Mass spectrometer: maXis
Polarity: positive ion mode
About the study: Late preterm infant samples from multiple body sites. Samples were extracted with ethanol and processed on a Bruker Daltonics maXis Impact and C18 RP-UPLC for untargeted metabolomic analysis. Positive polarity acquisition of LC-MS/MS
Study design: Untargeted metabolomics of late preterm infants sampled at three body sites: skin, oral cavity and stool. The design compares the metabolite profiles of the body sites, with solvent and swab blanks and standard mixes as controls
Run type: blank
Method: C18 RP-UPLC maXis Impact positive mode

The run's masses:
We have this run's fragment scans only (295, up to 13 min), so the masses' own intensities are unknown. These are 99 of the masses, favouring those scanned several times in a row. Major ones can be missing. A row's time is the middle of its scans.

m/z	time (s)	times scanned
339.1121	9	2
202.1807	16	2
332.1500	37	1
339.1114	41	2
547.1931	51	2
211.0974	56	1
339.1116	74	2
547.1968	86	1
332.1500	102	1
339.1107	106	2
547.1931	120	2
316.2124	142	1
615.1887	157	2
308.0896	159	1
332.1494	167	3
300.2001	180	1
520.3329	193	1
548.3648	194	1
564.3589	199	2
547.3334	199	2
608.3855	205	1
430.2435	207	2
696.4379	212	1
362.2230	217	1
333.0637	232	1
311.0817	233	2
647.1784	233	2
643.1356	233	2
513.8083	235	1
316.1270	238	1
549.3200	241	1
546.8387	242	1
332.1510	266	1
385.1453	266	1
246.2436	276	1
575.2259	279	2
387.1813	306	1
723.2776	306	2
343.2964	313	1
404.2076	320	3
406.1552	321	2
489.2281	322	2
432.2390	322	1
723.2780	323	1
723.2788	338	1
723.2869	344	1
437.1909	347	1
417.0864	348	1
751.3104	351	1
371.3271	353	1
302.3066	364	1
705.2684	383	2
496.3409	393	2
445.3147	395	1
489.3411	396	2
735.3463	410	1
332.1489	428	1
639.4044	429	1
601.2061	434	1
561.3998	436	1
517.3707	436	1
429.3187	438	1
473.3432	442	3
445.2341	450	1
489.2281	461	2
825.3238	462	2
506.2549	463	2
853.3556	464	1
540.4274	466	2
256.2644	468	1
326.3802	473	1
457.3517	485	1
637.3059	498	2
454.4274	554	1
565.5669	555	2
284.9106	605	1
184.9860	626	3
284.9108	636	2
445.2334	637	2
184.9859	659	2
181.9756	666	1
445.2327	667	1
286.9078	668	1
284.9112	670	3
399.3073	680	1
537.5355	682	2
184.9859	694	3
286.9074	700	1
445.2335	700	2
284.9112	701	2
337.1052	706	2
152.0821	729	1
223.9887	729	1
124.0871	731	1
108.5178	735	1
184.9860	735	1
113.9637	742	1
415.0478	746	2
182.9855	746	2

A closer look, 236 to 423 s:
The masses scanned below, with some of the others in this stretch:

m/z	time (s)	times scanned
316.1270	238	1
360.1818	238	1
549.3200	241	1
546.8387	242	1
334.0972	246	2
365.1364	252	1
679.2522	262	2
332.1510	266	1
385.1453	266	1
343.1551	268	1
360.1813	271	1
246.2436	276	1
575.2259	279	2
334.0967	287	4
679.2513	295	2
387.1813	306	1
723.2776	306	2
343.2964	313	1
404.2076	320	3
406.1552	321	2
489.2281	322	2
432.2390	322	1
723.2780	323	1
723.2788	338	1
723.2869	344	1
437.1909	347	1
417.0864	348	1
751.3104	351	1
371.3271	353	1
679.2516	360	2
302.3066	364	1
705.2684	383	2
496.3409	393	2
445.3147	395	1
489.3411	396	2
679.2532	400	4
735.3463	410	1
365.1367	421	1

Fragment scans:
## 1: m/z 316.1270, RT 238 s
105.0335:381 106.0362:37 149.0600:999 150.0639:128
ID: [M+H]+ of C18H18O5, probably Diethylene glycol dibenzoate, O=C(OCCOCCOC(=O)c1ccccc1)c1ccccc1. The selected precursor is its M+1 isotope peak.

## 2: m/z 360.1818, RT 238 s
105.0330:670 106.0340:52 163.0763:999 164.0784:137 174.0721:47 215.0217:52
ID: [M+NH4]+ of C20H22O5; best candidate, uncertain: Di(propylene glycol) dibenzoate, CC(COCC(C)OC(=O)c1ccccc1)OC(=O)c1ccccc1. Class: Benzene and substituted derivatives.
Annotated peaks: 105.0330 C7H5O+ | 163.0763 C10H11O2+
Chance of each structure for C20H22O5 [M+NH4]+: Di(propylene glycol) dibenzoate, CC(COCC(C)OC(=O)c1ccccc1)OC(=O)c1ccccc1 (63%) | 2-(2-benzoyloxypropoxy)propyl benzoate, CC(COC(=O)c1ccccc1)OCC(C)OC(=O)c1ccccc1 (14%) | 2-(1-benzoyloxypropan-2-yloxy)propyl benzoate, CC(COC(=O)c1ccccc1)OC(C)COC(=O)c1ccccc1 (6%) | 3-(3-benzoyloxypropoxy)propyl benzoate, O=C(OCCCOCCCOC(=O)c1ccccc1)c1ccccc1 (4%) | something else (13%)

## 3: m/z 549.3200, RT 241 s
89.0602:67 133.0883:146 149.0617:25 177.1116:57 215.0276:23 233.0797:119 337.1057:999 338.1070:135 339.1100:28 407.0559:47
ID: By mass alone: 89.0602 C4H9O2+. Candidate ion formulas, none certain: C26H49N2O8S+ 0.08. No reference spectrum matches.

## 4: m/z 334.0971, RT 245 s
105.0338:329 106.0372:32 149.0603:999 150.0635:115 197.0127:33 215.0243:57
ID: Formula: undetermined. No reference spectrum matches.

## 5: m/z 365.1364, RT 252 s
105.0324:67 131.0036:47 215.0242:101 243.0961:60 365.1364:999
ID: Best ion formula, uncertain: C20H22NaO5+. A better scan would help confirm this.

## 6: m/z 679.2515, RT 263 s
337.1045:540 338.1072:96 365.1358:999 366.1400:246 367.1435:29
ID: Candidate ion formulas, none certain: C40H39O10+ 0.13. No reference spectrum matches.

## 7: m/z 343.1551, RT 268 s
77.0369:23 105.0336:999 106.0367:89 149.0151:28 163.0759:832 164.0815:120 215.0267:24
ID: [M+H]+ of C20H22O5; best candidate, uncertain: Di(propylene glycol) dibenzoate, CC(COCC(C)OC(=O)c1ccccc1)OC(=O)c1ccccc1. Class: Benzene and substituted derivatives.
Annotated peaks: 105.0336 C7H5O+ | 163.0759 C10H11O2+
Chance of each structure for C20H22O5 [M+H]+: Di(propylene glycol) dibenzoate, CC(COCC(C)OC(=O)c1ccccc1)OC(=O)c1ccccc1 (61%) | 2-(2-benzoyloxypropoxy)propyl benzoate, CC(COC(=O)c1ccccc1)OCC(C)OC(=O)c1ccccc1 (11%) | 3-(3-benzoyloxypropoxy)propyl benzoate, O=C(OCCCOCCCOC(=O)c1ccccc1)c1ccccc1 (10%) | 2-(1-benzoyloxypropan-2-yloxy)propyl benzoate, CC(COC(=O)c1ccccc1)OC(C)COC(=O)c1ccccc1 (9%) | something else (9%)

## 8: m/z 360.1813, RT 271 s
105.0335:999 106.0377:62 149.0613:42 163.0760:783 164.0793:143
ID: [M+NH4]+ of C20H22O5; best candidate, uncertain: Di(propylene glycol) dibenzoate, CC(COCC(C)OC(=O)c1ccccc1)OC(=O)c1ccccc1. Class: Benzene and substituted derivatives.
Annotated peaks: 105.0335 C7H5O+ | 149.0613 C9H9O2+ | 163.0760 C10H11O2+
Chance of each structure for C20H22O5 [M+NH4]+: Di(propylene glycol) dibenzoate, CC(COCC(C)OC(=O)c1ccccc1)OC(=O)c1ccccc1 (63%) | 2-(2-benzoyloxypropoxy)propyl benzoate, CC(COC(=O)c1ccccc1)OCC(C)OC(=O)c1ccccc1 (14%) | 2-(1-benzoyloxypropan-2-yloxy)propyl benzoate, CC(COC(=O)c1ccccc1)OC(C)COC(=O)c1ccccc1 (6%) | 3-(3-benzoyloxypropoxy)propyl benzoate, O=C(OCCCOCCCOC(=O)c1ccccc1)c1ccccc1 (4%) | something else (13%)

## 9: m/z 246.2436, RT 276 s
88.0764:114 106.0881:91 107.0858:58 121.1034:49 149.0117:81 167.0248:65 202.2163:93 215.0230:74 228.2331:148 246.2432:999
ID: Best ion formula, uncertain: C14H32NO2+.
Annotated peaks: 88.0764 C4H10NO+ | 106.0881 C4H12NO2+ | 107.0858 C8H11+ | 202.2163 C12H28NO+ | 228.2331 C14H30NO+ | 246.2432 C14H32NO2+ (precursor)
Chance of each structure: 2-[decyl(2-hydroxyethyl)amino]ethanol, CCCCCCCCCCN(CCO)CCO as [M+H]+ (13%) | Myristic acid, CCCCCCCCCCCCCC(=O)O as [M+NH4]+ (7%) | something else (80%)

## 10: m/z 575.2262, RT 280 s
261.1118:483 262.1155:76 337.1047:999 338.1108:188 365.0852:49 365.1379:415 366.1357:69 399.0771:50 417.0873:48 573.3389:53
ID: Best ion formula, uncertain: C31H36NaO9+.

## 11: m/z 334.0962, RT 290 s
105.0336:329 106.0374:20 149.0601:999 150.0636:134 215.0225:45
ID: Formula: undetermined. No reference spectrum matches.

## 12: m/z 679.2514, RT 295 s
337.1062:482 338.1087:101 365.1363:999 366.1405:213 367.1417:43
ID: Candidate ion formulas, none certain: C40H39O10+ 0.13. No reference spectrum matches.

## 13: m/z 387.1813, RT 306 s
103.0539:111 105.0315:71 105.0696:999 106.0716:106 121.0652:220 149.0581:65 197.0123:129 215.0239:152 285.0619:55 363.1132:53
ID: Likely formula C22H26O6 ([M+H]+, ion C22H27O6+).
Annotated peaks: 103.0539 C8H7+ | 105.0696 C8H9+ | 121.0652 C8H9O+ | 149.0581 C9H9O2+
Chance of each structure for C22H26O6 [M+H]+: Cc1ccc(C2OC3COC(c4ccc(C)cc4)OC3C(C(O)CO)O2)cc1 (51%) | Cc1ccc(C2OCC(C3OC(c4ccc(C)cc4)OC3C(O)CO)O2)cc1 (5%) | Cc1ccc(C2OCC(C(O)C(O)C3COC(c4ccc(C)cc4)O3)O2)cc1 (4%) | something else (40%)

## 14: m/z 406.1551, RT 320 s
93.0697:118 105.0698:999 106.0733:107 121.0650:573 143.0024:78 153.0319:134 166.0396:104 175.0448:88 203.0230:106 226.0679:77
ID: Formula: undetermined. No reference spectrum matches.

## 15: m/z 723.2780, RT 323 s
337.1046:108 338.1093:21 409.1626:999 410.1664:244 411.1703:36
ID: Candidate ion formulas, none certain: C42H43O11+ 0.13. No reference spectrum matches.

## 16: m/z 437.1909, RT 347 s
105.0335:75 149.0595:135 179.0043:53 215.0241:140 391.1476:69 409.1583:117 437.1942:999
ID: Best ion formula, uncertain: C24H30NaO6+. A better scan would help confirm this.
Annotated peaks: 105.0335 C7H5O+ | 149.0595 C9H9O2+ | 409.1583 C22H26NaO6+ | 437.1942 C24H30NaO6+ (precursor)
Chance of each structure for C24H30O6 [M+Na]+: Eplerenone, COC(=O)C1CC2=CC(=O)CCC2(C)C23OC2CC2(C)C(CCC24CCC(=O)O4)C13 (21%) | Dimethyldibenzylidene sorbitol, Cc1ccc(C2OC3COC(c4ccc(C)c(C)c4)OC3C(C(O)CO)O2)cc1C (5%) | CCc1ccc(C2OC3COC(c4ccc(CC)cc4)OC3C(C(O)CO)O2)cc1 (3%) | something else (71%)

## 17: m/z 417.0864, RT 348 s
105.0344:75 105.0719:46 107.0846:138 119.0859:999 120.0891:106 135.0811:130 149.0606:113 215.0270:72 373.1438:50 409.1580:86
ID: Candidate ion formulas, none certain: C21H18KN2O5+ 0.17. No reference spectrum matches.

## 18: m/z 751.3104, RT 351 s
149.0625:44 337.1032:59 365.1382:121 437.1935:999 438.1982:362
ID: Candidate ion formulas, none certain: C40H51N2O8S2+ 0.23. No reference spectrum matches.

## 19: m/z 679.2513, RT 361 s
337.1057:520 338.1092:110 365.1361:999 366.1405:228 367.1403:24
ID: Candidate ion formulas, none certain: C40H39O10+ 0.13. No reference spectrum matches.

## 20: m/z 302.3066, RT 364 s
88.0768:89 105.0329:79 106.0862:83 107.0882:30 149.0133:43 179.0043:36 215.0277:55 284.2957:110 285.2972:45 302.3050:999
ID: The ion is C18H40NO2+.

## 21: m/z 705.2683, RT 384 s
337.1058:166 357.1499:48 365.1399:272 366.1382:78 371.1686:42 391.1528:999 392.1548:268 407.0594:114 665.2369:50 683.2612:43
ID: Candidate ion formulas, none certain: C42H41O10+ 0.20. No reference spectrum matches.

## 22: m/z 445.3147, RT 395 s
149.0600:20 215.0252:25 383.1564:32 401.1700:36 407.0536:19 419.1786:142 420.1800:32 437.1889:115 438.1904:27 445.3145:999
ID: Best ion formula, uncertain: C22H46NaO7+. This ion alone may not settle the call.

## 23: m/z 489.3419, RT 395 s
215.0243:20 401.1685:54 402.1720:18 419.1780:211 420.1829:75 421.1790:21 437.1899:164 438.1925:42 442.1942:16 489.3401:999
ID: Best ion formula, uncertain: C24H50NaO8+. This ion alone may not settle the call.

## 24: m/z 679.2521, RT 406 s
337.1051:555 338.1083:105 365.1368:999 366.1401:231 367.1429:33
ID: Candidate ion formulas, none certain: C40H39O10+ 0.15. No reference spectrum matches.

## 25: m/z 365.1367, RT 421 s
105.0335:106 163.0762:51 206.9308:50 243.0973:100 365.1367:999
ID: Best ion formula, uncertain: C20H22NaO5+.
Annotated peaks: 105.0335 C7H5O+ | 163.0762 C10H11O2+ | 243.0973 C13H16NaO3+ | 365.1367 C20H22NaO5+ (precursor)
Chance of each structure for C20H22O5 [M+Na]+: Di(propylene glycol) dibenzoate, CC(COCC(C)OC(=O)c1ccccc1)OC(=O)c1ccccc1 (39%) | 2-(2-benzoyloxypropoxy)propyl benzoate, CC(COC(=O)c1ccccc1)OCC(C)OC(=O)c1ccccc1 (14%) | 3-(3-benzoyloxypropoxy)propyl benzoate, O=C(OCCCOCCCOC(=O)c1ccccc1)c1ccccc1 (4%) | something else (43%)

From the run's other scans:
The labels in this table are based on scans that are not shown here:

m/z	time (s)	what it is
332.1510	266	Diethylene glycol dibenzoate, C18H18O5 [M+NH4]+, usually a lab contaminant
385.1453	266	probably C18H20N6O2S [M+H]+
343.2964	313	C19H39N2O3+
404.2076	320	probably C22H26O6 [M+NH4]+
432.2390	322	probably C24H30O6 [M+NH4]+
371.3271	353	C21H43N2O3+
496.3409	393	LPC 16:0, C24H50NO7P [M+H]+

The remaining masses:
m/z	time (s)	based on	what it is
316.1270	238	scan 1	perhaps an isotope peak of C18H19O5+
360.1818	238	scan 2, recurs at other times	tentatively Di(propylene glycol) dibenzoate, C20H22O5 [M+NH4]+, usually a lab contaminant (perhaps background, or a peak's tail)
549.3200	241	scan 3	unassigned
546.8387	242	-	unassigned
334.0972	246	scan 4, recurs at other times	unassigned (perhaps background, or a peak's tail)
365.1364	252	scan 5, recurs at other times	tentatively C20H22NaO5+ (perhaps background, or a peak's tail)
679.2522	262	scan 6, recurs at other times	unassigned (perhaps background, or a peak's tail)
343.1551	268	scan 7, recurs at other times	tentatively Di(propylene glycol) dibenzoate, C20H22O5 [M+H]+, usually a lab contaminant (perhaps background, or a peak's tail)
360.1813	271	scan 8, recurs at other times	tentatively Di(propylene glycol) dibenzoate, C20H22O5 [M+NH4]+, usually a lab contaminant (perhaps background, or a peak's tail)
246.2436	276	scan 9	tentatively C14H32NO2+
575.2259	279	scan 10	tentatively C31H36NaO9+
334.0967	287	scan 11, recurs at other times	unassigned (perhaps background, or a peak's tail)
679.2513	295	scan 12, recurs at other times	unassigned (perhaps background, or a peak's tail)
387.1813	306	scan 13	probably C22H26O6 [M+H]+
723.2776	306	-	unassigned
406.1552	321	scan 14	unassigned
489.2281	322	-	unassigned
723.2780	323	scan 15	unassigned
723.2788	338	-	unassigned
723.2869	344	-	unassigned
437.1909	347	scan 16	tentatively C24H30NaO6+
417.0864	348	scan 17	unassigned
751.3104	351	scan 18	unassigned
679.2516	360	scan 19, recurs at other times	unassigned (perhaps background, or a peak's tail)
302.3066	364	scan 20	probably C18H40NO2+
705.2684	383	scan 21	unassigned
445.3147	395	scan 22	tentatively C22H46NaO7+
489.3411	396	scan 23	tentatively C24H50NaO8+
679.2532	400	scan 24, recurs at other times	unassigned (perhaps background, or a peak's tail)
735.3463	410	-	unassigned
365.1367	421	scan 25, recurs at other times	tentatively C20H22NaO5+ (perhaps background, or a peak's tail)